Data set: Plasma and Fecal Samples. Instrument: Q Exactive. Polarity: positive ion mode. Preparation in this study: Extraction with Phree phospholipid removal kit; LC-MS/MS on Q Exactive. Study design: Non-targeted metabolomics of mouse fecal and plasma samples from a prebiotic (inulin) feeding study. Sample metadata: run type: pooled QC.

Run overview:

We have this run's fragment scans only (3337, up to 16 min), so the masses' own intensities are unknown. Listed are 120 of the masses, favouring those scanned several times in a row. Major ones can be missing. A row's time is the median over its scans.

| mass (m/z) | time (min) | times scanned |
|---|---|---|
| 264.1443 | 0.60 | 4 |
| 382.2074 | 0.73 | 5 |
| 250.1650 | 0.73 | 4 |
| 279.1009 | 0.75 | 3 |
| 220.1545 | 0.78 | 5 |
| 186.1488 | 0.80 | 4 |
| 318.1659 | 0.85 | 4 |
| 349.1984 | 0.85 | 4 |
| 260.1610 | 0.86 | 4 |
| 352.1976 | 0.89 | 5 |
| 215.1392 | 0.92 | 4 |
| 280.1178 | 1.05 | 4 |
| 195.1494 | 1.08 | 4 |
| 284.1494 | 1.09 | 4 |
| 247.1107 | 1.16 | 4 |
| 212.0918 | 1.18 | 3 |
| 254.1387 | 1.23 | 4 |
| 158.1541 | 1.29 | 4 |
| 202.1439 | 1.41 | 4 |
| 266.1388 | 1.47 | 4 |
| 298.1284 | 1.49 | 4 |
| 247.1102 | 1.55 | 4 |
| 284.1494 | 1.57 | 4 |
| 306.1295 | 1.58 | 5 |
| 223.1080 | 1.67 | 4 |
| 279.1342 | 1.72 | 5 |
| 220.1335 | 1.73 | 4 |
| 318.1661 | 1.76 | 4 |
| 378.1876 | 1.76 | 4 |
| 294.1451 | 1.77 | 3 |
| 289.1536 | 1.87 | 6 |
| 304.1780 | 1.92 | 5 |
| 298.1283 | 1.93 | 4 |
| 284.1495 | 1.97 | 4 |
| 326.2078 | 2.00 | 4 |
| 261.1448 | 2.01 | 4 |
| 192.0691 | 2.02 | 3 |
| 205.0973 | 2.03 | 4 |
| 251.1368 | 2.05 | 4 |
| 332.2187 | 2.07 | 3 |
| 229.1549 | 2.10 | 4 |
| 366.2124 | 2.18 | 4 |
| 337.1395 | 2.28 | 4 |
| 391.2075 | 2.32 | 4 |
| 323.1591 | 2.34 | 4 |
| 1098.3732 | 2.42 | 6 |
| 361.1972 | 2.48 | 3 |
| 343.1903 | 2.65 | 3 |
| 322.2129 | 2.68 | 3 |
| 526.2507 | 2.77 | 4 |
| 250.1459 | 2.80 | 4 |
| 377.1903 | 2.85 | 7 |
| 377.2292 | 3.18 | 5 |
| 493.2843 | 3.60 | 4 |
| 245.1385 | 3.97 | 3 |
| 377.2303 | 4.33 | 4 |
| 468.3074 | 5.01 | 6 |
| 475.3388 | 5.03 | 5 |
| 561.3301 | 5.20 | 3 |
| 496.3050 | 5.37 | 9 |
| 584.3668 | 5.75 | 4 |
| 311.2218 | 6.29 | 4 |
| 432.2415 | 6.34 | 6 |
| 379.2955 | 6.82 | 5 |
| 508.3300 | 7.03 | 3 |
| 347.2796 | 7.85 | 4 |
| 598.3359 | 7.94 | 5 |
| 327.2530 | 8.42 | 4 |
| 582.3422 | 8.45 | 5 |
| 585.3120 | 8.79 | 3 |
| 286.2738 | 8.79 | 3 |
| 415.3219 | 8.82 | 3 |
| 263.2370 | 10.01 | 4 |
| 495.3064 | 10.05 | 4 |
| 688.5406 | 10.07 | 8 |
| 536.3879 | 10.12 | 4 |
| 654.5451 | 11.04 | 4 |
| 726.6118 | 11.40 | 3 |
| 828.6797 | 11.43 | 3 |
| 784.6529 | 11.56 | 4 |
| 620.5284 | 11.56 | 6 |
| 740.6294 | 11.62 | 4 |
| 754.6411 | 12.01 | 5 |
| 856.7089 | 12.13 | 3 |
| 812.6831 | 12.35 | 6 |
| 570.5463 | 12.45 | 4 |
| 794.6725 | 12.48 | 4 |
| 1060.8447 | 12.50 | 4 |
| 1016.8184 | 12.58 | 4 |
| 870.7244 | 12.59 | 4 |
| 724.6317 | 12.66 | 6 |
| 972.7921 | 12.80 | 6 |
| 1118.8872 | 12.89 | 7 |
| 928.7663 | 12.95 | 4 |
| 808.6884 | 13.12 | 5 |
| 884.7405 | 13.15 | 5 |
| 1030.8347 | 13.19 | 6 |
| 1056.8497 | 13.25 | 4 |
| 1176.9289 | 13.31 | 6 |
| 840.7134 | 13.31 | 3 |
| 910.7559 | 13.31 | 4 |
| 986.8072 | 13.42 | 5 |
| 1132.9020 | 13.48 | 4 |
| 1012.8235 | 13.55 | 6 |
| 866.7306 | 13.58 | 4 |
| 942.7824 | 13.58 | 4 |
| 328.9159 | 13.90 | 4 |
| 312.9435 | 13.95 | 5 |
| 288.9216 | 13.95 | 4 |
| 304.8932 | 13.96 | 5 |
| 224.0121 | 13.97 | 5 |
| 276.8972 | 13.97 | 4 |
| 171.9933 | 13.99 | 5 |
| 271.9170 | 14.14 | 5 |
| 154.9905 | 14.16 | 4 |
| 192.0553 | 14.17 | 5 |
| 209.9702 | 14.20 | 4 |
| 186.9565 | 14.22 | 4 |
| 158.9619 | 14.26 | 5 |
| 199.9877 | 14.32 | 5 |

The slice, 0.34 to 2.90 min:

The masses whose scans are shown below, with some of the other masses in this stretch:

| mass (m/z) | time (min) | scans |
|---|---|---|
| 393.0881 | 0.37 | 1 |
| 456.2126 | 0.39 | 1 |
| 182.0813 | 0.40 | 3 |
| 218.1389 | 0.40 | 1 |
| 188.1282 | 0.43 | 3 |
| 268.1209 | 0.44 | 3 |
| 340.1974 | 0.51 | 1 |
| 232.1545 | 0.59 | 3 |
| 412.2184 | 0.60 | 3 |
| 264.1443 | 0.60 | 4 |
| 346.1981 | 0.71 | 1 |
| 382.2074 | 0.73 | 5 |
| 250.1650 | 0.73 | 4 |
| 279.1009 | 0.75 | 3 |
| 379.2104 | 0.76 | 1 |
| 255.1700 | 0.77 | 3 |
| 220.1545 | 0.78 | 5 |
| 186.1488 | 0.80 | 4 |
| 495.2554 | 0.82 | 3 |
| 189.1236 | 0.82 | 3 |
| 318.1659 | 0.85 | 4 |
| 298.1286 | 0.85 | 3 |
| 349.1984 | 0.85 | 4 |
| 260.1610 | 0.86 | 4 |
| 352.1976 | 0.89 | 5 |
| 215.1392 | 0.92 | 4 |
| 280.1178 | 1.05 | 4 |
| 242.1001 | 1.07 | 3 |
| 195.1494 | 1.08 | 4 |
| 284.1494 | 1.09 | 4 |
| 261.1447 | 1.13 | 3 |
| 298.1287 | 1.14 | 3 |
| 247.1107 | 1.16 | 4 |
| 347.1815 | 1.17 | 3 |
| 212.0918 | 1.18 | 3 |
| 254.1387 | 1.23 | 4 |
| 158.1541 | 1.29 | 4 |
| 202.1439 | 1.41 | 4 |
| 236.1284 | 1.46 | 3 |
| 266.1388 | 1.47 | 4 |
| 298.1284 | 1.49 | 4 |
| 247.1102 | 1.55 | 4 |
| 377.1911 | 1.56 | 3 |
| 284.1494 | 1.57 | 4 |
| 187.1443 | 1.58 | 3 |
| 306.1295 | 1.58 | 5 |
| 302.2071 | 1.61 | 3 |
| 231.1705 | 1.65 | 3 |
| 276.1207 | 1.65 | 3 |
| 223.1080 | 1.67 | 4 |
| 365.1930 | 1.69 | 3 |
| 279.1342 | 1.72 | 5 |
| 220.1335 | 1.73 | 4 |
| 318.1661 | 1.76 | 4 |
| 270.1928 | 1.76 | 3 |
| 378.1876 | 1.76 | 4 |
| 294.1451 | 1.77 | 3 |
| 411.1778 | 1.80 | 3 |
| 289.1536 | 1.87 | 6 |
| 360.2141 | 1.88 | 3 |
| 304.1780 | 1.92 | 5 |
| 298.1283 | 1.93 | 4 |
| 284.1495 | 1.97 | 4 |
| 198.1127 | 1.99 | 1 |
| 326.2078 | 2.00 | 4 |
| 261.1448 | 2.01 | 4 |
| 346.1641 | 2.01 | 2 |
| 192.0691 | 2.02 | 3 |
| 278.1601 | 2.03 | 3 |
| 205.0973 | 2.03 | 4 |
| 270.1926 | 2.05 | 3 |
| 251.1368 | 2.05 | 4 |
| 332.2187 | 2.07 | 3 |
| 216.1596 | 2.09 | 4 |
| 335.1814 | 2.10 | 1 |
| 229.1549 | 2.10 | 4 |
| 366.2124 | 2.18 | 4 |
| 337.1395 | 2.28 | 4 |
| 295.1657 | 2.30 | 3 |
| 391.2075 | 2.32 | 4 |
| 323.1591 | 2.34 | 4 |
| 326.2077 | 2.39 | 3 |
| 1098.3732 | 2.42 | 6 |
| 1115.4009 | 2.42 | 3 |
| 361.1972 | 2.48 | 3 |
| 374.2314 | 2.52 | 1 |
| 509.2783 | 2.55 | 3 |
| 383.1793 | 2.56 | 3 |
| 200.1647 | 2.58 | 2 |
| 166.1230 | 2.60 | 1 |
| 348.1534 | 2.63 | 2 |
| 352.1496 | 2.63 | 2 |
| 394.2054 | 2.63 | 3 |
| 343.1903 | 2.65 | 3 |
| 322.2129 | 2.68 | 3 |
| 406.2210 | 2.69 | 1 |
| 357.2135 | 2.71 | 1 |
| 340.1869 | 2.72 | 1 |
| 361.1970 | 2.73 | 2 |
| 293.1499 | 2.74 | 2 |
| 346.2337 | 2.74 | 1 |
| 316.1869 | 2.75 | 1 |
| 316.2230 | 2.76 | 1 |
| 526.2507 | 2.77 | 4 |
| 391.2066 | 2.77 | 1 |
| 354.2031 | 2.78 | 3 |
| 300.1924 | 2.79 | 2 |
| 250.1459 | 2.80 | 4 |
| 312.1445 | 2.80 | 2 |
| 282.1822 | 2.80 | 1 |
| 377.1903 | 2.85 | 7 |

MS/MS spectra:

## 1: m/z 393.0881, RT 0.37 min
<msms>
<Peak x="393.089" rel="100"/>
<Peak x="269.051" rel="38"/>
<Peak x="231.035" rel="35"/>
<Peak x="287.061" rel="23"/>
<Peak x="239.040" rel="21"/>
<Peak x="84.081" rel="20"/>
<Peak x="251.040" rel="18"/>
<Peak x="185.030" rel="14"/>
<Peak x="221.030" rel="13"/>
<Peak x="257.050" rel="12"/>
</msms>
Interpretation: Losses from the precursor: C6H10O5 to 231.035. Fragments with one fitting formula: 84.081 C5H10N+. Often a marker: 84.081 (lysine or pipecolate immonium); isomers are possible.

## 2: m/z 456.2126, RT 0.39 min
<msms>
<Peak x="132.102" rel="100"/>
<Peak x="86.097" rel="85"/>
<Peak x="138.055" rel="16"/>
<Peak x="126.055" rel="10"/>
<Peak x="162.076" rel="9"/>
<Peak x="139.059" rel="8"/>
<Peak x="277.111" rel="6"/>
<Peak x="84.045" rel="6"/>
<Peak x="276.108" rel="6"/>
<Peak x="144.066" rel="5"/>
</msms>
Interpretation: Fragments with one fitting formula: 144.066 C6H10NO3+, 138.055 C7H8NO2+, 132.102 C6H14NO2+, 126.055 C6H8NO2+, 86.097 C5H12N+, 84.045 C4H6NO+. Often a marker: 86.097 (leucine or isoleucine immonium); isomers are possible.

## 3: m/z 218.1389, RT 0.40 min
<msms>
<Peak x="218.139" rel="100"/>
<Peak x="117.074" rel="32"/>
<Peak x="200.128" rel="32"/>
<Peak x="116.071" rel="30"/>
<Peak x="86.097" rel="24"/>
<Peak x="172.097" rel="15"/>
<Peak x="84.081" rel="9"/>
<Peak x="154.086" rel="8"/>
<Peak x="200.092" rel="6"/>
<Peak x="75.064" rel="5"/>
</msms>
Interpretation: Composition C10H20NO4+; not identified further. Confidence 1.00.
Assigned peaks: 84.081 = C5H10N+ loss of C5H10O4; 86.097 = C5H12N+ loss of C5H8O4; 116.071 = C5H10NO2+ loss of C5H10O2; 154.086 = C8H12NO2+; 172.097 = C8H14NO3+ loss of C2H6O; 200.128 = C10H18NO3+ loss of H2O; 218.139 = C10H20NO4+ precursor
Ranked candidates for C10H21NO5 [M+H-H2O]+: 2-(butylamino)-3,4,5,6-tetrahydroxyhexanal, CCCCNC(C=O)C(O)C(O)C(O)CO, p=0.10; not listed, p=0.90

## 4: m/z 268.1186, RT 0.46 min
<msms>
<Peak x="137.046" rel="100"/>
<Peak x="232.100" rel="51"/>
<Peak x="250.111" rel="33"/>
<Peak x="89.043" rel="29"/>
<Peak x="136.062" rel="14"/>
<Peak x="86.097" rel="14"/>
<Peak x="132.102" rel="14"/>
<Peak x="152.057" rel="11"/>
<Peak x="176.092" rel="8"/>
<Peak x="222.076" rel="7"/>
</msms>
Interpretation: Fragments with one fitting formula: 137.046 C5H5N4O+, 136.062 C5H6N5+, 132.102 C6H14NO2+, 86.097 C5H12N+.

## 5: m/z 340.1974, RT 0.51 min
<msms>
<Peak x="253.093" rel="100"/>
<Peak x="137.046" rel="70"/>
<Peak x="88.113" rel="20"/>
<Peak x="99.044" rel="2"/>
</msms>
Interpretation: Fragments with one fitting formula: 137.046 C5H5N4O+, 88.113 C5H14N+.

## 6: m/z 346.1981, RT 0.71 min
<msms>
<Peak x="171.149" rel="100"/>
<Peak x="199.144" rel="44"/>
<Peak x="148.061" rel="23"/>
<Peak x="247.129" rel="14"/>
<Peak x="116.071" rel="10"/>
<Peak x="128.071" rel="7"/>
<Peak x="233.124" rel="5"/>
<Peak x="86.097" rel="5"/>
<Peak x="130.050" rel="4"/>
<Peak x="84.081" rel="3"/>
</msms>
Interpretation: Tentatively Val-Val-Glu, CC(C)C(N)C(=O)NC(C(=O)NC(CCC(=O)O)C(=O)O)C(C)C or a related isomer (C15H27N3O6, [M+H]+). Confidence 0.53. Class: Polypeptides.
Assigned peaks: 86.097 = C5H12N+; 116.071 = C5H10NO2+; 128.071 = C6H10NO2+; 130.050 = C5H8NO3+; 148.061 = C5H10NO4+ loss of C10H18N2O2; 171.149 = C9H19N2O+ loss of C6H9NO5; 199.144 = C10H19N2O2+ loss of C5H9NO4; 247.129 = C10H19N2O5+ loss of C5H9NO

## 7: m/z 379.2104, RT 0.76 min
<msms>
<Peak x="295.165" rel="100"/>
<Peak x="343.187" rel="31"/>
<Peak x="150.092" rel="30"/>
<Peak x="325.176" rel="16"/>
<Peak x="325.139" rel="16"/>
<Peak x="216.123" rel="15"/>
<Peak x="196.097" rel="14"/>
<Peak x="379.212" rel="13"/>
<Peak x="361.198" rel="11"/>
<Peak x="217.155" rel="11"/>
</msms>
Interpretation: Fragments with one fitting formula: 150.092 C9H12NO+.

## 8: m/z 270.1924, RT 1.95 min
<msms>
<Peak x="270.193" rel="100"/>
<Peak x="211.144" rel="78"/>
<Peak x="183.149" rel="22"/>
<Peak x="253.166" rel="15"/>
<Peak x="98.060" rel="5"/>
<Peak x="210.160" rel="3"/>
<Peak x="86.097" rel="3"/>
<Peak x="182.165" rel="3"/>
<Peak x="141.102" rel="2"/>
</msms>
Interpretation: Ion C12H24N5O2+, likely [M+H]+ of C12H23N5O2; structure open. Confidence 0.97. Class: Carboxylic acids and derivatives.
Assigned peaks: 98.060 = C5H8NO+ loss of C7H16N4O; 183.149 = C10H19N2O+ loss of C2H5N3O; 211.144 = C11H19N2O2+ loss of CH5N3; 253.166 = C12H21N4O2+ loss of NH3; 270.193 = C12H24N5O2+ precursor
Ranked candidates for C12H23N5O2 [M+H]+: cyclo(L-Leu-Arg), CC(C)CC1NC(=O)C(CCCNC(=N)N)NC1=O, p=0.44; CCC(C)C1NC(=O)C(CCCNC(=N)N)NC1=O (in silico), p=0.07; not listed, p=0.49

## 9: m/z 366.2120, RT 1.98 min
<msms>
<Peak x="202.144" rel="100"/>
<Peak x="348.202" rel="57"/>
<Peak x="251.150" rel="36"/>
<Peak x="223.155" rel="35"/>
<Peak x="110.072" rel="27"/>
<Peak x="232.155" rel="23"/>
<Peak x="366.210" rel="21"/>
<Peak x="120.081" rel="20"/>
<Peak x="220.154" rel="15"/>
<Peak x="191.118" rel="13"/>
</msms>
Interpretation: The ion is best explained as C16H32NO8+.
Assigned peaks: 120.081 = C8H10N+; 202.144 = C10H20NO3+ loss of C6H12O5; 220.154 = C10H22NO4+ loss of C6H10O4; 232.155 = C11H22NO4+ loss of C5H10O4; 251.150 = C11H23O6+ loss of C5H9NO2; 348.202 = C16H30NO7+ loss of H2O; 366.210 = C16H32NO8+ precursor

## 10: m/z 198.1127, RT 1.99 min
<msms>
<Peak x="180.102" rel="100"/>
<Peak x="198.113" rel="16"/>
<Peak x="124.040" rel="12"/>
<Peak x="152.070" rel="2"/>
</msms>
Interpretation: Composition C10H16NO3+; not identified further. Confidence 1.00.
Assigned peaks: 124.040 = C6H6NO2+ loss of C4H10O; 180.102 = C10H14NO2+ loss of H2O; 198.113 = C10H16NO3+ precursor

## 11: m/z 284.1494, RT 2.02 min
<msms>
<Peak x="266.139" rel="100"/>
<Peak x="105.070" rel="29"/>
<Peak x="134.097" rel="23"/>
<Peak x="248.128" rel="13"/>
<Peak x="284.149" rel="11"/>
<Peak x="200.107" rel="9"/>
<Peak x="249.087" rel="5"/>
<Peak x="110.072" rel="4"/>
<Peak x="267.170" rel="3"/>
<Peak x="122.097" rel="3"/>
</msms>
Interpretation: Ion C14H22NO5+, likely [M+H]+ of C14H21NO5; structure open. Confidence 0.99.
Assigned peaks: 105.070 = C8H9+ loss of C6H13NO5; 134.097 = C9H12N+ loss of C5H10O5; 200.107 = C13H14NO+; 248.128 = C14H18NO3+ loss of 2 H2O; 266.139 = C14H20NO4+ loss of H2O; 284.149 = C14H22NO5+ precursor

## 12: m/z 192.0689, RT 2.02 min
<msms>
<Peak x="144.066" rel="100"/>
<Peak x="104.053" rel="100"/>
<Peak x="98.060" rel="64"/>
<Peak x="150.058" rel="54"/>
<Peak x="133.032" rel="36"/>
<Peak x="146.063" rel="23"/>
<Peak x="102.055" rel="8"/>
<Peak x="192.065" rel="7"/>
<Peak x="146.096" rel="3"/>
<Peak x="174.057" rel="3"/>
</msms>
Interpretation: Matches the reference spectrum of N-acetyl-dl-methionine. Formula C7H13NO3S, ion [M+H]+, structure CSCCC(NC(C)=O)C(=O)O. Alternative with the same formula: CCCC(=O)NC(CS)C(=O)O. Belongs to Organic acids and derivatives > Carboxylic acids and derivatives.
Assigned peaks: 98.060 = C5H8NO+ loss of C2H6O2S; 102.055 = C4H8NO2+ loss of C3H6OS; 104.053 = C4H10NS+ loss of C3H4O3; 133.032 = C5H9O2S+ loss of C2H5NO; 144.066 = C6H10NO3+ loss of CH4S; 146.063 = C6H12NOS+ loss of CH2O2; 150.058 = C5H12NO2S+ loss of C2H2O

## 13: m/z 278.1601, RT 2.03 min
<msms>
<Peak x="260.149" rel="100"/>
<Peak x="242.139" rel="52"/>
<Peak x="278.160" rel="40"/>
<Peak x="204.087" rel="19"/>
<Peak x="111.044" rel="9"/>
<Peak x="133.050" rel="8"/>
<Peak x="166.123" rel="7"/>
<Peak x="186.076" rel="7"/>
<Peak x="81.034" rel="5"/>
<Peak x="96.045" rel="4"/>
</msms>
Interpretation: Ion formula probably C12H24NO6+. Confidence 0.83.
Assigned peaks: 81.034 = C5H5O+; 111.044 = C6H7O2+; 133.050 = C5H9O4+ loss of C7H15NO2; 166.123 = C10H16NO+; 204.087 = C8H14NO5+ loss of C4H10O; 242.139 = C12H20NO4+ loss of 2 H2O; 260.149 = C12H22NO5+ loss of H2O; 278.160 = C12H24NO6+ precursor

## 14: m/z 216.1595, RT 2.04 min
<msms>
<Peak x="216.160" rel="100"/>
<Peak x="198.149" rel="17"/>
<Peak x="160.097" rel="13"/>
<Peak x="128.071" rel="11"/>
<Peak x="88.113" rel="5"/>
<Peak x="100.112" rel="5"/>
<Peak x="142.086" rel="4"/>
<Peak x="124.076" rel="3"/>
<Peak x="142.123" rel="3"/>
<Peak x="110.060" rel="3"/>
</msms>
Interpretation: Ion C11H22NO3+, likely [M+H]+ of C11H21NO3; structure open. Confidence 0.75.
Assigned peaks: 88.113 = C5H14N+ loss of C6H8O3; 100.112 = C6H14N+ loss of C5H8O3; 110.060 = C6H8NO+; 128.071 = C6H10NO2+ loss of C5H12O; 142.086 = C7H12NO2+ loss of C4H10O; 142.123 = C8H16NO+ loss of C3H6O2; 160.097 = C7H14NO3+ loss of C4H8; 198.149 = C11H20NO2+ loss of H2O; 216.160 = C11H22NO3+ precursor

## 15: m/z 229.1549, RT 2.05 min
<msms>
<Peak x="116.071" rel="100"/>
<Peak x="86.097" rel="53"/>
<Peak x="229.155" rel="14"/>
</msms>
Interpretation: Ion C11H21N2O3+, likely [M+H]+ of C11H20N2O3; structure open. Confidence 0.99. Class: Carboxylic acids and derivatives.
Assigned peaks: 86.097 = C5H12N+ loss of C6H9NO3; 116.071 = C5H10NO2+ loss of C6H11NO; 229.155 = C11H21N2O3+ precursor
Ranked candidates for C11H20N2O3 [M+H]+: H-Ile-Pro-OH, CCC(C)C(N)C(=O)N1CCCC1C(=O)O, p=0.29; Leucylproline, CC(C)CC(N)C(=O)N1CCCC1C(=O)O, p=0.17; not listed, p=0.54

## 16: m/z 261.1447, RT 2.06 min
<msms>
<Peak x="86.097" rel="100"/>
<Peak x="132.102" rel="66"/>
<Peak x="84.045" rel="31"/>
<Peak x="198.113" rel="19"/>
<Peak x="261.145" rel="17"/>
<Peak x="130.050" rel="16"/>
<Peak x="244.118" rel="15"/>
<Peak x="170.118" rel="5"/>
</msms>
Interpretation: C11H20N2O5, seen as [M+H]+. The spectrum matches gamma-Glutamylleucine, C(=O)(O)C(N)CCC(O)=NC(CC(C)C)C(=O)O (MSI level 2). Stereochemistry is not determined. (Carboxylic acids and derivatives).
Assigned peaks: 84.045 = C4H6NO+ loss of C7H15NO4; 86.097 = C5H12N+ loss of C6H9NO5; 130.050 = C5H8NO3+ loss of C6H13NO2; 132.102 = C6H14NO2+ loss of C5H7NO3; 170.118 = C9H16NO2+ loss of C2H5NO3; 198.113 = C10H16NO3+ loss of CH5NO2; 244.118 = C11H18NO5+ loss of NH3; 261.145 = C11H21N2O5+ precursor

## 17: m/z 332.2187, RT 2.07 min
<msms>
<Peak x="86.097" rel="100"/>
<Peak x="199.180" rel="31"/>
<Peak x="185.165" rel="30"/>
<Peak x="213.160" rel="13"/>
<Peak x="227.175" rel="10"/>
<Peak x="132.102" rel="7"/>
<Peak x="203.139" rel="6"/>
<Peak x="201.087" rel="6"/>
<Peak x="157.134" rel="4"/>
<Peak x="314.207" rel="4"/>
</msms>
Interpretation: Ion C15H30N3O5+, likely [M+H]+ of C15H29N3O5; structure open. Confidence 0.97. Class: Polypeptides.
Assigned peaks: 86.097 = C5H12N+; 132.102 = C6H14NO2+; 185.165 = C10H21N2O+ loss of C5H9NO4; 199.180 = C11H23N2O+ loss of C4H7NO4; 201.087 = C8H13N2O4+ loss of C7H17NO; 203.139 = C9H19N2O3+ loss of C6H11NO2; 213.160 = C11H21N2O2+ loss of C4H9NO3; 227.175 = C12H23N2O2+ loss of C3H7NO3
Ranked candidates for C15H29N3O5 [M+H]+: Leu-Val-Thr, CC(C)CC(N)C(=O)NC(C(=O)NC(C(=O)O)C(C)O)C(C)C, p=0.09; Val-Leu-Thr, CC(C)CC(NC(=O)C(N)C(C)C)C(=O)NC(C(=O)O)C(C)O, p=0.05; Ile-Val-Thr, CCC(C)C(N)C(=O)NC(C(=O)NC(C(=O)O)C(C)O)C(C)C, p=0.04; not listed, p=0.82

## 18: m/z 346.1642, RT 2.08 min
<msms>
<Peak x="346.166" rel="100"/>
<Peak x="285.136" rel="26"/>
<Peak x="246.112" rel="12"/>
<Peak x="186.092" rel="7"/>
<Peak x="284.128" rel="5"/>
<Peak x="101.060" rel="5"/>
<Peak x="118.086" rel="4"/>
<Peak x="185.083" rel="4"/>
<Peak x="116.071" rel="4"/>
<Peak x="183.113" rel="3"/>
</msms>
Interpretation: Ion formula probably C19H24NO5+. Confidence 0.53.
Assigned peaks: 101.060 = C5H9O2+; 116.071 = C5H10NO2+; 118.086 = C5H12NO2+; 185.083 = C12H11NO+•; 186.092 = C12H12NO+ loss of C7H12O4; 246.112 = C14H16NO3+ loss of C5H8O2; 284.128 = C17H18NO3+ loss of C2H6O2; 285.136 = C17H19NO3+•; 346.166 = C19H24NO5+ precursor

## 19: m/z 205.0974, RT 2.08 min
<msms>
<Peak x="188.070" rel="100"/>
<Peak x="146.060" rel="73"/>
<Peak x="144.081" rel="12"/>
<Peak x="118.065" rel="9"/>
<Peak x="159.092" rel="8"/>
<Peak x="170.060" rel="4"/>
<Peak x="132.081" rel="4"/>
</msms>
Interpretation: Neutral formula C11H12N2O2 ([M+H]+); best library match Tryptophan, SMILES NC(Cc1c[nH]c2ccccc12)C(=O)O. The isomer O=C(O)CNCc1c[nH]c2ccccc12 fits about as well. Belongs to Indoles and derivatives.
Assigned peaks: 118.065 = C8H8N+ loss of C3H5NO2; 132.081 = C9H10N+ loss of C2H3NO2; 144.081 = C10H10N+ loss of CH3NO2; 146.060 = C9H8NO+ loss of C2H5NO; 159.092 = C10H11N2+ loss of CH2O2; 170.060 = C11H8NO+ loss of H2O + NH3; 188.070 = C11H10NO2+ loss of NH3

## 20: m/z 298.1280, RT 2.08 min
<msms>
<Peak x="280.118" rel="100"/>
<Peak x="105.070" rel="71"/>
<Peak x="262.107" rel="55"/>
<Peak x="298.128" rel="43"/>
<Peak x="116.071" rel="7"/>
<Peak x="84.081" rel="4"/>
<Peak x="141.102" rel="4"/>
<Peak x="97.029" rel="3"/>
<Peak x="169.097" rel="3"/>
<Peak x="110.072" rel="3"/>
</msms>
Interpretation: Ion C14H20NO6+, likely [M+H]+ of C14H19NO6; structure open. Confidence 0.99. Class: Organooxygen compounds.
Assigned peaks: 84.081 = C5H10N+; 105.070 = C8H9+ loss of C6H11NO6; 116.071 = C5H10NO2+ loss of C9H10O4; 262.107 = C14H16NO4+ loss of 2 H2O; 280.118 = C14H18NO5+ loss of H2O; 298.128 = C14H20NO6+ precursor
Ranked candidates for C14H19NO6 [M+H]+: O=C(NCCc1ccccc1)C1OC(O)C(O)C(O)C1O (in silico), p=0.17; Phenethylamine glucuronide, O=C(O)C1OC(NCCc2ccccc2)C(O)C(O)C1O, p=0.05; O=CC(O)C(O)C(O)C(O)C(=O)NCCc1ccccc1 (in silico), p=0.04; not listed, p=0.74

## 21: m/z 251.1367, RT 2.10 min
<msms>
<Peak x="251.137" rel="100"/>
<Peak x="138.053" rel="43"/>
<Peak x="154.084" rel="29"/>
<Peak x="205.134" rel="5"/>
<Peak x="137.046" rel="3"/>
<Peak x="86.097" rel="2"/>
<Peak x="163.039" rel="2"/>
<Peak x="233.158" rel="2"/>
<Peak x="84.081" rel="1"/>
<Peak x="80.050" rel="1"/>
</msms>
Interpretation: Comes out with scan 15, and the two masses fit one molecule, C11H20N2O3, as [M+H]+ there and [M+Na]+ here. The ion is then C11H20N2NaO3+.
Assigned peaks: 86.097 = C5H12N+ loss of C6H8NNaO3; 138.053 = C5H9NNaO2+ loss of C6H11NO; 154.084 = C6H13NNaO2+ loss of C5H7NO; 251.137 = C11H20N2NaO3+ precursor
Ranked candidates for C11H20N2O3 [M+Na]+: Leucylproline, CC(C)CC(N)C(=O)N1CCCC1C(=O)O, p=0.14; H-Ile-Pro-OH, CCC(C)C(N)C(=O)N1CCCC1C(=O)O, p=0.08; Pro-ile, CCC(C)C(NC(=O)C1CCCN1)C(=O)O, p=0.06; not listed, p=0.72

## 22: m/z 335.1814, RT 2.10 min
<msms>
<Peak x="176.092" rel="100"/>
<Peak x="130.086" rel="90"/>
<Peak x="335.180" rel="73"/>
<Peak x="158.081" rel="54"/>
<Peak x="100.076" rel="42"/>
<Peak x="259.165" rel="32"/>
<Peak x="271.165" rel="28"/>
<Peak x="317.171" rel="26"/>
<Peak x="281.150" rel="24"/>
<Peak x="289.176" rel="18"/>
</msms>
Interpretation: Ion C14H27N2O7+, likely [M+H]+ of C14H26N2O7; structure open. Confidence 0.98. Class: Carboxylic acids and derivatives.
Assigned peaks: 100.076 = C5H10NO+; 130.086 = C6H12NO2+; 158.081 = C7H12NO3+ loss of C7H15NO4; 176.092 = C7H14NO4+ loss of C7H13NO3; 259.165 = C12H23N2O4+ loss of C2H4O3; 271.165 = C13H23N2O4+ loss of CH2O2 + H2O; 281.150 = C14H21N2O4+ loss of 3 H2O; 289.176 = C13H25N2O5+ loss of CH2O2; 317.171 = C14H25N2O6+ loss of H2O; 335.180 = C14H27N2O7+ precursor

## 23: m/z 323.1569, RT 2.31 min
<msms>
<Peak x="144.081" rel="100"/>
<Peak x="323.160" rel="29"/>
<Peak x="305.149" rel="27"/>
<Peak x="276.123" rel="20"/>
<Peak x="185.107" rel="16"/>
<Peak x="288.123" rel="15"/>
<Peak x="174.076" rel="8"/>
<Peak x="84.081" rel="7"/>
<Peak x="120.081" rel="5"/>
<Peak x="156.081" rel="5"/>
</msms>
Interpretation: Ion formula probably C14H24N2NaO5+. This ion alone may not settle the call. Confidence 0.56.
Assigned peaks: 84.081 = C5H10N+; 120.081 = C8H10N+; 144.081 = C10H10N+; 156.081 = C11H10N+; 174.076 = C7H12NO4+ loss of C7H12NNaO; 185.107 = C12H13N2+; 323.160 = C14H24N2NaO5+ precursor

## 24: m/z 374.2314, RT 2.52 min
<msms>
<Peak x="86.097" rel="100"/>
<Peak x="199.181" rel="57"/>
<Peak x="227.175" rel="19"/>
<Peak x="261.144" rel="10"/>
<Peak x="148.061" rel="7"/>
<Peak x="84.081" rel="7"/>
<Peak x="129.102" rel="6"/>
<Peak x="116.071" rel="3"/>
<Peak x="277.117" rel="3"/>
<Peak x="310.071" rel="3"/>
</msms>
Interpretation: Fragments with one fitting formula: 129.102 C6H13N2O+, 86.097 C5H12N+, 84.081 C5H10N+. Often a marker: 86.097 (leucine or isoleucine immonium); isomers are possible.

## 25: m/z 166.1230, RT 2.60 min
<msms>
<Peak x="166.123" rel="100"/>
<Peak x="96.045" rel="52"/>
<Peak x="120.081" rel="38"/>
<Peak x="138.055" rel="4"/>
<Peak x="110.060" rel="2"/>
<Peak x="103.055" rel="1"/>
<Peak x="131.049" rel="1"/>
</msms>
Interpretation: Composition C10H16NO+; not identified further. Confidence 0.99.
Assigned peaks: 96.045 = C5H6NO+ loss of C5H10; 120.081 = C8H10N+ loss of C2H6O; 166.123 = C10H16NO+ precursor

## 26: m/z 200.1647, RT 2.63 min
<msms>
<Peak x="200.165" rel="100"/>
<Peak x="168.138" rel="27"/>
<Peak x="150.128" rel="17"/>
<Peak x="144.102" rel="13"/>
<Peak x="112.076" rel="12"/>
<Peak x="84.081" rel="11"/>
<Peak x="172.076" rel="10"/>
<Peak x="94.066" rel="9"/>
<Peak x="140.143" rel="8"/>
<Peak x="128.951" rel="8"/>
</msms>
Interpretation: Composition C11H22NO2+; not identified further. Confidence 0.99.
Assigned peaks: 84.081 = C5H10N+ loss of C6H12O2; 94.066 = C6H8N+; 112.076 = C6H10NO+ loss of C5H12O; 140.143 = C9H18N+ loss of C2H4O2; 144.102 = C7H14NO2+ loss of C4H8; 150.128 = C10H16N+; 168.138 = C10H18NO+ loss of CH4O; 200.165 = C11H22NO2+ precursor

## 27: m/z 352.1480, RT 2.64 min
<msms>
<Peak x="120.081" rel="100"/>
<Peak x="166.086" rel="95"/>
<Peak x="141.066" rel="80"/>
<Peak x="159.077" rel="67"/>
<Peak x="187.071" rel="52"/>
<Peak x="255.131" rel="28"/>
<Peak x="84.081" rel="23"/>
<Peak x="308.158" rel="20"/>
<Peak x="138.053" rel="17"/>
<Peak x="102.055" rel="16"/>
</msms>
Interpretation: Ion C16H22N3O6+, likely [M+H]+ of C16H21N3O6; structure open. Confidence 0.98.
Assigned peaks: 84.081 = C5H10N+; 102.055 = C4H8NO2+; 120.081 = C8H10N+; 141.066 = C6H9N2O2+; 159.077 = C6H11N2O3+ loss of C10H11NO3; 166.086 = C9H12NO2+ loss of C7H10N2O4; 187.071 = C7H11N2O4+ loss of C9H11NO2
Ranked candidates for C16H21N3O6 [M+H]+: Gly-Glu-Phe, NCC(=O)NC(CCC(=O)O)C(=O)NC(Cc1ccccc1)C(=O)O, p=0.10; Glu-Gly-Phe, NC(CCC(=O)O)C(=O)NCC(=O)NC(Cc1ccccc1)C(=O)O, p=0.07; not listed, p=0.83

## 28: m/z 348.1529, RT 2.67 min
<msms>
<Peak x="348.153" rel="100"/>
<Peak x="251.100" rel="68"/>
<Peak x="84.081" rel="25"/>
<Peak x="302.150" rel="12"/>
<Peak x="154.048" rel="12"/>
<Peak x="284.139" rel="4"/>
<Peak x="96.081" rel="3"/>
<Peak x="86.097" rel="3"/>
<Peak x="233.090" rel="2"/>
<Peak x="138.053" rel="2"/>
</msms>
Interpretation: Ion C15H23N3NaO5+, likely [M+Na]+ of C15H23N3O5; structure open. Confidence 0.97.
Assigned peaks: 84.081 = C5H10N+; 86.097 = C5H12N+; 96.081 = C6H10N+; 154.048 = C5H9NNaO3+ loss of C10H14N2O2; 251.100 = C10H16N2NaO4+ loss of C5H7NO; 348.153 = C15H23N3NaO5+ precursor
Ranked candidates for C15H23N3O5 [M+Na]+: O=C(O)C1CCCN1C(=O)C1CCCN1C(=O)C1CC(O)CN1, p=0.20; CC(=O)NC(C)C(=O)N1CCCC1C(=O)N1CCCC1C(=O)O (in silico), p=0.09; not listed, p=0.71

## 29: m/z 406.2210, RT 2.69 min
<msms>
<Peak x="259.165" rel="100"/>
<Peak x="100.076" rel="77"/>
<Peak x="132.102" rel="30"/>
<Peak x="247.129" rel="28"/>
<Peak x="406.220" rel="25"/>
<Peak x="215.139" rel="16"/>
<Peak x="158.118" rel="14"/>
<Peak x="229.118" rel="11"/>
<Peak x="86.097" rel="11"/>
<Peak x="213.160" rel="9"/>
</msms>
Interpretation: Ion C17H32N3O8+, likely [M+H]+ of C17H31N3O8; structure open. Confidence 0.92.
Assigned peaks: 86.097 = C5H12N+; 100.076 = C5H10NO+; 132.102 = C6H14NO2+; 158.118 = C8H16NO2+; 213.160 = C11H21N2O2+ loss of C6H11NO6; 215.139 = C10H19N2O3+ loss of C7H13NO5; 229.118 = C10H17N2O4+ loss of C7H15NO4; 247.129 = C10H19N2O5+ loss of C7H13NO3; 259.165 = C12H23N2O4+ loss of C5H9NO4; 406.220 = C17H32N3O8+ precursor

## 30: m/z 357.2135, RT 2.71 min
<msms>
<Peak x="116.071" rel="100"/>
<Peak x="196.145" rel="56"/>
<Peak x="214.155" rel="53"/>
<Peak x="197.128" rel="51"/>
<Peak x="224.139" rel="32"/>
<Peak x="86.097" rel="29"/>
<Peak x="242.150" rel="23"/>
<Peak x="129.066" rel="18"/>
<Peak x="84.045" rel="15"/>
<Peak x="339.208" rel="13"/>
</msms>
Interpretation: Ion C16H29N4O5+, likely [M+H]+ of C16H28N4O5; structure open. Confidence 0.99. Class: Carboxylic acids and derivatives.
Assigned peaks: 84.045 = C4H6NO+; 86.097 = C5H12N+; 116.071 = C5H10NO2+; 129.066 = C5H9N2O2+; 196.145 = C10H18N3O+ loss of C6H11NO4; 197.128 = C10H17N2O2+ loss of C6H12N2O3; 214.155 = C10H20N3O2+ loss of C6H9NO3; 224.139 = C11H18N3O2+ loss of C5H11NO3; 242.150 = C11H20N3O3+ loss of C5H9NO2
Ranked candidates for C16H28N4O5 [M+H]+: Gln-Leu-Pro, CC(C)CC(NC(=O)C(N)CCC(N)=O)C(=O)N1CCCC1C(=O)O, p=0.46; Gln-Ile-Pro, CCC(C)C(NC(=O)C(N)CCC(N)=O)C(=O)N1CCCC1C(=O)O, p=0.12; not listed, p=0.42

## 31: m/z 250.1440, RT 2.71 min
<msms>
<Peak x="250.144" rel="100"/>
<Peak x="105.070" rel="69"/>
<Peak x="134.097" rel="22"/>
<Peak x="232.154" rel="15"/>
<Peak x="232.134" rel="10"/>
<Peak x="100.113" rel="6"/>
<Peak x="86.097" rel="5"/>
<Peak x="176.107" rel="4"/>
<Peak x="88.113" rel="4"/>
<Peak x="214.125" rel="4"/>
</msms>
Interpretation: Ion formula probably C14H20NO3+. Confidence 0.50.
Assigned peaks: 86.097 = C5H12N+ loss of C9H8O3; 88.113 = C5H14N+ loss of C9H6O3; 100.113 = C6H14N+ loss of C8H6O3; 105.070 = C8H9+ loss of C6H11NO3; 134.097 = C9H12N+ loss of C5H8O3; 176.107 = C11H14NO+ loss of C3H6O2; 232.134 = C14H18NO2+ loss of H2O; 250.144 = C14H20NO3+ precursor

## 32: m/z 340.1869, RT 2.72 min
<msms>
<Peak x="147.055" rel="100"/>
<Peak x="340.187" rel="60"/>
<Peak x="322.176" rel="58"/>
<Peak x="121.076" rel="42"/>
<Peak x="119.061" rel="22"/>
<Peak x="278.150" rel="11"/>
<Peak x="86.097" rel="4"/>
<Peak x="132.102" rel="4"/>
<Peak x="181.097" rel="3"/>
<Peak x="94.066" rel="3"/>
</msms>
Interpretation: Appears at about the same time as scan 30, and the two masses fit one molecule, C16H28N4O5, as [M+H]+ there and [M+H-NH3]+ here. That would make the ion C16H26N3O5+.
Assigned peaks: 86.097 = C5H12N+; 119.061 = C7H7N2+; 121.076 = C7H9N2+; 147.055 = C8H7N2O+ loss of C8H19NO4; 278.150 = C14H20N3O3+ loss of C2H6O2; 322.176 = C16H24N3O4+ loss of H2O; 340.187 = C16H26N3O5+ precursor

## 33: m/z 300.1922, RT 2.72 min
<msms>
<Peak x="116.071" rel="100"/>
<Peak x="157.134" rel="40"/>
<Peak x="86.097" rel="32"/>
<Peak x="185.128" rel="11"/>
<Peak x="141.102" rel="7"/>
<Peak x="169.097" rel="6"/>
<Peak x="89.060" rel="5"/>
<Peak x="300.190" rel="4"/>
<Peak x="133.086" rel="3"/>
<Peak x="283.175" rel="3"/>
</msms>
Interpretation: Ion C14H26N3O4+, likely [M+H]+ of C14H25N3O4; structure open. Confidence 0.98. Class: Carboxylic acids and derivatives.
Assigned peaks: 86.097 = C5H12N+; 116.071 = C5H10NO2+ loss of C9H16N2O2; 141.102 = C7H13N2O+ loss of C7H13NO3; 157.134 = C8H17N2O+ loss of C6H9NO3; 169.097 = C8H13N2O2+ loss of C6H13NO2; 185.128 = C9H17N2O2+ loss of C5H9NO2; 300.190 = C14H26N3O4+ precursor
Ranked candidates for C14H25N3O4 [M+H]+: Ala-Ile-Pro, CCC(C)C(NC(=O)C(C)N)C(=O)N1CCCC1C(=O)O, p=0.11; Ala-Leu-Pro, CC(C)CC(NC(=O)C(C)N)C(=O)N1CCCC1C(=O)O, p=0.09; not listed, p=0.80

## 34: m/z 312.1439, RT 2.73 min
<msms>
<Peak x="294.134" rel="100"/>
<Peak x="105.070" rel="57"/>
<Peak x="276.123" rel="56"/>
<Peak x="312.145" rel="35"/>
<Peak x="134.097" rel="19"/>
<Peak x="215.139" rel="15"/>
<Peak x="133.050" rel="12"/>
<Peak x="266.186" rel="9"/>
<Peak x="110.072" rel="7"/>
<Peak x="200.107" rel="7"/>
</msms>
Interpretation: Ion C15H22NO6+, likely [M+H]+ of C15H21NO6; structure open. Confidence 0.86.
Assigned peaks: 105.070 = C8H9+; 133.050 = C5H9O4+ loss of C10H13NO2; 134.097 = C9H12N+ loss of C6H10O6; 200.107 = C13H14NO+; 276.123 = C15H18NO4+ loss of 2 H2O; 294.134 = C15H20NO5+ loss of H2O; 312.145 = C15H22NO6+ precursor

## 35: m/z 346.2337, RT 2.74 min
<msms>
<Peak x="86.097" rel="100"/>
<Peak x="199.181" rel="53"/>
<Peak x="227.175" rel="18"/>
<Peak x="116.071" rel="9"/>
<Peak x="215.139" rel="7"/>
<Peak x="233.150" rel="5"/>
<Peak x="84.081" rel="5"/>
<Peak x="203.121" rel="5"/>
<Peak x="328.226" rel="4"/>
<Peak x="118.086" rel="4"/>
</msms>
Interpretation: Ion C16H32N3O5+, likely [M+H]+ of C16H31N3O5; structure open. Confidence 0.99.
Assigned peaks: 84.081 = C5H10N+; 86.097 = C5H12N+; 116.071 = C5H10NO2+; 199.181 = C11H23N2O+ loss of C5H9NO4; 215.139 = C10H19N2O3+ loss of C6H13NO2; 227.175 = C12H23N2O2+ loss of C4H9NO3; 233.150 = C10H21N2O4+ loss of C6H11NO

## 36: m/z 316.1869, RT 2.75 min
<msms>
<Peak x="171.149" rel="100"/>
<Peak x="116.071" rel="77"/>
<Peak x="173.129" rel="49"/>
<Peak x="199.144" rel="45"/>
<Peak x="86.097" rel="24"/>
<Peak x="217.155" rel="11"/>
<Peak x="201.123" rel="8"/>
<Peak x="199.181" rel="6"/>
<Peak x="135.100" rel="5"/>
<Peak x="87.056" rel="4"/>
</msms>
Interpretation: Ion C14H26N3O5+, likely [M+H]+ of C14H25N3O5; structure open. Confidence 0.97. Class: Carboxylic acids and derivatives.
Assigned peaks: 86.097 = C5H12N+; 87.056 = C3H7N2O+; 116.071 = C5H10NO2+; 171.149 = C9H19N2O+ loss of C5H7NO4; 173.129 = C8H17N2O2+ loss of C6H9NO3; 199.144 = C10H19N2O2+ loss of C4H7NO3; 199.181 = C11H23N2O+ loss of C3H3NO4; 201.123 = C9H17N2O3+ loss of C5H9NO2; 217.155 = C10H21N2O3+ loss of C4H5NO2

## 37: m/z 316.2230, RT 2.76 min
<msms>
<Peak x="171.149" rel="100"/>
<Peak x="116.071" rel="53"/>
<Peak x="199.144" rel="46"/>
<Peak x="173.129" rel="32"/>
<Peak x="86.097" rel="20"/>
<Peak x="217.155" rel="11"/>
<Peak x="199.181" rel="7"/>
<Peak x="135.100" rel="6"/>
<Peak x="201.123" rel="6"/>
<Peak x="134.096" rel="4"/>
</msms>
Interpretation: Ion C15H30N3O4+, likely [M+H]+ of C15H29N3O4; structure open. Confidence 0.97.
Assigned peaks: 86.097 = C5H12N+; 116.071 = C5H10NO2+; 171.149 = C9H19N2O+ loss of C6H11NO3; 173.129 = C8H17N2O2+ loss of C7H13NO2; 199.144 = C10H19N2O2+ loss of C5H11NO2; 199.181 = C11H23N2O+ loss of C4H7NO3; 201.123 = C9H17N2O3+ loss of C6H13NO; 217.155 = C10H21N2O3+ loss of C5H9NO
Ranked candidates for C15H29N3O4 [M+H]+: CC(C)C(N)C(=O)NC(C(=O)NC(C(=O)O)C(C)C)C(C)C, p=0.46; not listed, p=0.54

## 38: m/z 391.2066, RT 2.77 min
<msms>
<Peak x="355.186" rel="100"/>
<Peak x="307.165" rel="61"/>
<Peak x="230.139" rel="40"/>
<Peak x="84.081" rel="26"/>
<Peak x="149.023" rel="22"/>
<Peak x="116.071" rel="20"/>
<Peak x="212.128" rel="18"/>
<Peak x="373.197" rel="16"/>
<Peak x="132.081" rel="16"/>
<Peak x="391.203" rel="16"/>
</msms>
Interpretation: Ion C17H31N2O8+, likely [M+H]+ of C17H30N2O8; structure open. Confidence 0.95. Class: Carboxylic acids and derivatives.
Assigned peaks: 84.081 = C5H10N+; 116.071 = C5H10NO2+; 132.081 = C9H10N+; 149.023 = C8H5O3+; 212.128 = C11H18NO3+ loss of C6H13NO5; 230.139 = C11H20NO4+ loss of C6H11NO4; 307.165 = C16H23N2O4+; 355.186 = C17H27N2O6+ loss of 2 H2O; 373.197 = C17H29N2O7+ loss of H2O
Ranked candidates for C17H30N2O8 [M+H]+: CC(C)CC(NCC(=O)C(O)C(O)C(O)CO)C(=O)N1CCCC1C(=O)O (in silico), p=0.15; not listed, p=0.85

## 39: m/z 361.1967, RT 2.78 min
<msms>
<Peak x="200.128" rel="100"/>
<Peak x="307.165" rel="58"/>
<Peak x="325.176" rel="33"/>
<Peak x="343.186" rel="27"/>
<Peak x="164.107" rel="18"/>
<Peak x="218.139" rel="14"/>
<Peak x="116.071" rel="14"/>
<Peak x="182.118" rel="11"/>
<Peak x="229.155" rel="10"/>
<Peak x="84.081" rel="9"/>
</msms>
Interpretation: Ion C16H29N2O7+, likely [M+H]+ of C16H28N2O7; structure open. Confidence 0.79. Class: Carboxylic acids and derivatives.
Assigned peaks: 84.081 = C5H10N+; 116.071 = C5H10NO2+; 164.107 = C10H14NO+ loss of C6H15NO6; 182.118 = C10H16NO2+ loss of C6H13NO5; 200.128 = C10H18NO3+ loss of C6H11NO4; 218.139 = C10H20NO4+ loss of C6H9NO3; 229.155 = C11H21N2O3+ loss of C5H8O4; 307.165 = C16H23N2O4+ loss of 3 H2O; 325.176 = C16H25N2O5+ loss of 2 H2O; 343.186 = C16H27N2O6+ loss of H2O

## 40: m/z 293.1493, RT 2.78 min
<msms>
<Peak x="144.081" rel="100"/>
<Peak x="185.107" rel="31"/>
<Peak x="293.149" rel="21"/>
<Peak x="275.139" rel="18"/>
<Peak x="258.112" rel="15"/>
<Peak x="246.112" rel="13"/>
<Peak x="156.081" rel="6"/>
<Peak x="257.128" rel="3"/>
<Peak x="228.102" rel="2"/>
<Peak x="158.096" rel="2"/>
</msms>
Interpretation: Ion C15H21N2O4+, likely [M+H]+ of C15H20N2O4; structure open. Confidence 0.80.
Assigned peaks: 144.081 = C10H10N+ loss of C5H11NO4; 156.081 = C11H10N+ loss of C4H11NO4; 185.107 = C12H13N2+ loss of C3H8O4; 246.112 = C14H16NO3+ loss of CH5NO; 258.112 = C15H16NO3+ loss of H2O + NH3; 275.139 = C15H19N2O3+ loss of H2O; 293.149 = C15H21N2O4+ precursor
Ranked candidates for C15H20N2O4 [M+H]+: 2-[2-(1H-indol-3-yl)ethylamino]oxane-3,4,5-triol, OC1COC(NCCc2c[nH]c3ccccc23)C(O)C1O, p=0.08; OCC(O)C(O)C(O)C1NCCc2c1[nH]c1ccccc21 (in silico), p=0.08; not listed, p=0.84

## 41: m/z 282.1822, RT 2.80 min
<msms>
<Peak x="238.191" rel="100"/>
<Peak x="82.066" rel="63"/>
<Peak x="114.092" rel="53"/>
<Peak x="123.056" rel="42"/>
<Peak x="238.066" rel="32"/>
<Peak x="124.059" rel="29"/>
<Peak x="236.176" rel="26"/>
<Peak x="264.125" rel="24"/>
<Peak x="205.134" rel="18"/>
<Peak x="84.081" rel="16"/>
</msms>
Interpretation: Ranked ion formulas (unconfirmed): C14H24N3O3+ 0.29. Losses from the precursor: CH2O2 to 236.176. Fragments with one fitting formula: 123.056 C6H7N2O+, 114.092 C6H12NO+, 84.081 C5H10N+, 82.066 C5H8N+. Often a marker: 84.081 (lysine or pipecolate immonium); isomers are possible.

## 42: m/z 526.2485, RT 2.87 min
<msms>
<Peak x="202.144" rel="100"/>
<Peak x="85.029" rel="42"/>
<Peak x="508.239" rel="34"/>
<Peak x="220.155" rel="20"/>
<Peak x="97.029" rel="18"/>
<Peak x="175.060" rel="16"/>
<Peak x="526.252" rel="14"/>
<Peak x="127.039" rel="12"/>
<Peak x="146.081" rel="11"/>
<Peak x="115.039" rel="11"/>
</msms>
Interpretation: C22H40NO13+ fits the precursor's mass; [M+H]+ of C22H39NO13. Structure not assigned.
Assigned peaks: 85.029 = C4H5O2+; 97.029 = C5H5O2+; 115.039 = C5H7O3+; 127.039 = C6H7O3+; 146.081 = C6H12NO3+; 175.060 = C7H11O5+; 202.144 = C10H20NO3+; 220.155 = C10H22NO4+; 508.239 = C22H38NO12+ loss of H2O; 526.252 = C22H40NO13+ precursor

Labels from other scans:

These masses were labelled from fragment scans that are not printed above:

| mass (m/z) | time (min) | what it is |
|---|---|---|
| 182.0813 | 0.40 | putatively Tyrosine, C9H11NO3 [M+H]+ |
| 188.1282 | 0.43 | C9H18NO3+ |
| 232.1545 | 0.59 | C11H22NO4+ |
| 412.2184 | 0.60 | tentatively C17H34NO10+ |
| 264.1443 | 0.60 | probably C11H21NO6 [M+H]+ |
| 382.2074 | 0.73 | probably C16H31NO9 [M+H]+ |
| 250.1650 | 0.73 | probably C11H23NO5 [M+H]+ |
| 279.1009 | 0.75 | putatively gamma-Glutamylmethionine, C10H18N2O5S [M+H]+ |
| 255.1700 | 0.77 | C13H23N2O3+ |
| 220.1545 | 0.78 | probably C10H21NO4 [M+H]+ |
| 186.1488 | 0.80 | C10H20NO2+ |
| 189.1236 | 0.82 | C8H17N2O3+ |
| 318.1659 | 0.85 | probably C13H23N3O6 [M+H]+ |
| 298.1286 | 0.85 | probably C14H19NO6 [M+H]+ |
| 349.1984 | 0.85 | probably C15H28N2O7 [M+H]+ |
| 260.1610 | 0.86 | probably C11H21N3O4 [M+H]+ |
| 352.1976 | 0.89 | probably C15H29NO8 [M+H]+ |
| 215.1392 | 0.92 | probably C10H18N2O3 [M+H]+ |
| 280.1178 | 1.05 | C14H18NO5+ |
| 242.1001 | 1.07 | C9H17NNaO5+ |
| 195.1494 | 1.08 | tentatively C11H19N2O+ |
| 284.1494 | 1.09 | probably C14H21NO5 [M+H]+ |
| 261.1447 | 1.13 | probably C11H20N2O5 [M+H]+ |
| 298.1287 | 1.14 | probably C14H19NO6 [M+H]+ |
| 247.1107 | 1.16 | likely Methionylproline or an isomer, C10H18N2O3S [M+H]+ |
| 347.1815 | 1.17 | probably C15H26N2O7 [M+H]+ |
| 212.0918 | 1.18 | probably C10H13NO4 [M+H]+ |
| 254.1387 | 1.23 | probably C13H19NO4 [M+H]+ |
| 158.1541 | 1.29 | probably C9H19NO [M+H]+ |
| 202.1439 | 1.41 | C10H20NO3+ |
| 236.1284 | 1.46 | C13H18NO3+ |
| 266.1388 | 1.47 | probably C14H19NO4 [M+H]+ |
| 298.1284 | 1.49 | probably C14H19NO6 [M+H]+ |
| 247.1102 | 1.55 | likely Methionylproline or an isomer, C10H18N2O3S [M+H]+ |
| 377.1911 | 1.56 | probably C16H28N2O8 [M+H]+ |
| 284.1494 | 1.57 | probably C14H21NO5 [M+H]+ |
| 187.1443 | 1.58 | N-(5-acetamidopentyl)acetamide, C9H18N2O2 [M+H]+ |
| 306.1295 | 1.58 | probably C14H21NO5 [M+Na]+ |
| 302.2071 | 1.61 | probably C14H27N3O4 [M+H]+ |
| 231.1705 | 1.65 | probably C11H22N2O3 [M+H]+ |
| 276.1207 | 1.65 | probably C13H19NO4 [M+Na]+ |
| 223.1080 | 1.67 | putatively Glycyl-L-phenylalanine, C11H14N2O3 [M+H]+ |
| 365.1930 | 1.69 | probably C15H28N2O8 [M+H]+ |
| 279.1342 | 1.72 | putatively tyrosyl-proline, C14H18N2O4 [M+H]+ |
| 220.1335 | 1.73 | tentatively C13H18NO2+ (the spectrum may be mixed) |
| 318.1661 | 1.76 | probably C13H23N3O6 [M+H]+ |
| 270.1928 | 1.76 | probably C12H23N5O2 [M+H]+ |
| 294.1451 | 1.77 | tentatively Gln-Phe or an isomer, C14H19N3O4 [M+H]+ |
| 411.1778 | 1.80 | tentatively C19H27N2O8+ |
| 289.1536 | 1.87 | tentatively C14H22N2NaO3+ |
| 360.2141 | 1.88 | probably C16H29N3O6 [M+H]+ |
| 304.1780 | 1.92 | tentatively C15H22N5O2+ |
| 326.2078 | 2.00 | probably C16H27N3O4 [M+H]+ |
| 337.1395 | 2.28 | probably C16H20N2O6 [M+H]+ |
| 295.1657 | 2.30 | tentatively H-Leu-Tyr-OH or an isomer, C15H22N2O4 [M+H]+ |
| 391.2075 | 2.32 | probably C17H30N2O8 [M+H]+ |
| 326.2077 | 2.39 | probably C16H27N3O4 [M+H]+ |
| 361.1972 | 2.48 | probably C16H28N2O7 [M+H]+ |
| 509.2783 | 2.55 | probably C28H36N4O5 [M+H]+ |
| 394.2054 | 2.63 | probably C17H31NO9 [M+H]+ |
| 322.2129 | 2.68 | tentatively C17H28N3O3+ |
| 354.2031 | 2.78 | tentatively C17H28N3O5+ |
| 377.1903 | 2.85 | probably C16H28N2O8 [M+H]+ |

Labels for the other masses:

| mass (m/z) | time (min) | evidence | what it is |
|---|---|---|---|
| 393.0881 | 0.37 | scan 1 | no label |
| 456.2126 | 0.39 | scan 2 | no label |
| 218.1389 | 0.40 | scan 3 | C10H20NO4+ |
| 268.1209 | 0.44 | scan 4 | no label |
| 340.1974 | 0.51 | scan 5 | no label |
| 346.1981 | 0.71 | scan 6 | tentatively Val-Val-Glu or an isomer, C15H27N3O6 [M+H]+ |
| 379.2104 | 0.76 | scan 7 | no label |
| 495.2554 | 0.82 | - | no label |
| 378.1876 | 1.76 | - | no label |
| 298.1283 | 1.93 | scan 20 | probably C14H19NO6 [M+H]+ |
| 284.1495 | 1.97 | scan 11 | probably C14H21NO5 [M+H]+ |
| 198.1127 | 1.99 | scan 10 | C10H16NO3+ |
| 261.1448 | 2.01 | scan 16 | putatively gamma-Glutamylleucine or an isomer, C11H20N2O5 [M+H]+ |
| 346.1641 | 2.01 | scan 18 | tentatively C19H24NO5+ |
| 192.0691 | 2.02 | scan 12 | putatively N-acetyl-dl-methionine or an isomer, C7H13NO3S [M+H]+ |
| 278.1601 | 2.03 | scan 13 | tentatively C12H24NO6+ |
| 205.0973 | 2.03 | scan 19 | putatively Tryptophan or an isomer, C11H12N2O2 [M+H]+ |
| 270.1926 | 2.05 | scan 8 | probably C12H23N5O2 [M+H]+ |
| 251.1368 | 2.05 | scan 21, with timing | probably [M+Na]+ of the molecule that gives 229.1549 (C11H20N2O3) |
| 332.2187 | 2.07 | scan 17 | probably C15H29N3O5 [M+H]+ |
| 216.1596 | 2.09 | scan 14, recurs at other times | probably C11H21NO3 [M+H]+ (perhaps background, or a peak's tail) |
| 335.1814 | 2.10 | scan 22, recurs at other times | probably C14H26N2O7 [M+H]+ (perhaps background, or a peak's tail) |
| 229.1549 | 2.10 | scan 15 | probably C11H20N2O3 [M+H]+ |
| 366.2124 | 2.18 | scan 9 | C16H32NO8+ |
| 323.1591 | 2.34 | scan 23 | tentatively C14H24N2NaO5+ |
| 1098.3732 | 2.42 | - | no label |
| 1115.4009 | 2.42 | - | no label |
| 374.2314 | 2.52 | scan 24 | no label |
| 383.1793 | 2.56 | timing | probably [M+Na]+ of the molecule that gives 361.1972 (C16H28N2O7) |
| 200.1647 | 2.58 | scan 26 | C11H22NO2+ |
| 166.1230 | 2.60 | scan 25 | C10H16NO+ |
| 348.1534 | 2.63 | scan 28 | probably C15H23N3O5 [M+Na]+ |
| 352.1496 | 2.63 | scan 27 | probably C16H21N3O6 [M+H]+ |
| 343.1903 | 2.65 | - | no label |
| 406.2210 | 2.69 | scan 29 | probably C17H31N3O8 [M+H]+ |
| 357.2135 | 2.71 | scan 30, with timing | probably [M+NH4]+ of the molecule that gives 340.1869 (C16H25N3O5) |
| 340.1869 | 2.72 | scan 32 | probably C16H25N3O5 [M+H]+ |
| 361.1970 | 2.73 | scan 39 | probably C16H28N2O7 [M+H]+ |
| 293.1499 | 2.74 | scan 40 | probably C15H20N2O4 [M+H]+ |
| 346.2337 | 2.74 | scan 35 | probably C16H31N3O5 [M+H]+ |
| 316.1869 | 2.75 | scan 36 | probably C14H25N3O5 [M+H]+ |
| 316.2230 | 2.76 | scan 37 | probably C15H29N3O4 [M+H]+ |
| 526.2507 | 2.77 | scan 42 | probably C22H39NO13 [M+H]+ |
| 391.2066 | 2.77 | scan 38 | probably C17H30N2O8 [M+H]+ |
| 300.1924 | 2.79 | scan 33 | probably C14H25N3O4 [M+H]+ |
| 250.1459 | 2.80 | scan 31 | tentatively C14H20NO3+ |
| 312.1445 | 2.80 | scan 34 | probably C15H21NO6 [M+H]+ |
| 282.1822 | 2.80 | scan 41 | no label |

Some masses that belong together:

- At 2.10 min, 2 masses probably come from one molecule, C11H20N2O3: 229.1549 [M+H]+ and 251.1368 [M+Na]+.
- At 2.48 min, 2 masses probably come from one molecule, C16H28N2O7: 361.1972 [M+H]+ and 383.1793 [M+Na]+.
- At 2.72 min, 2 masses probably come from one molecule, C16H25N3O5: 340.1869 [M+H]+ and 357.2135 [M+NH4]+.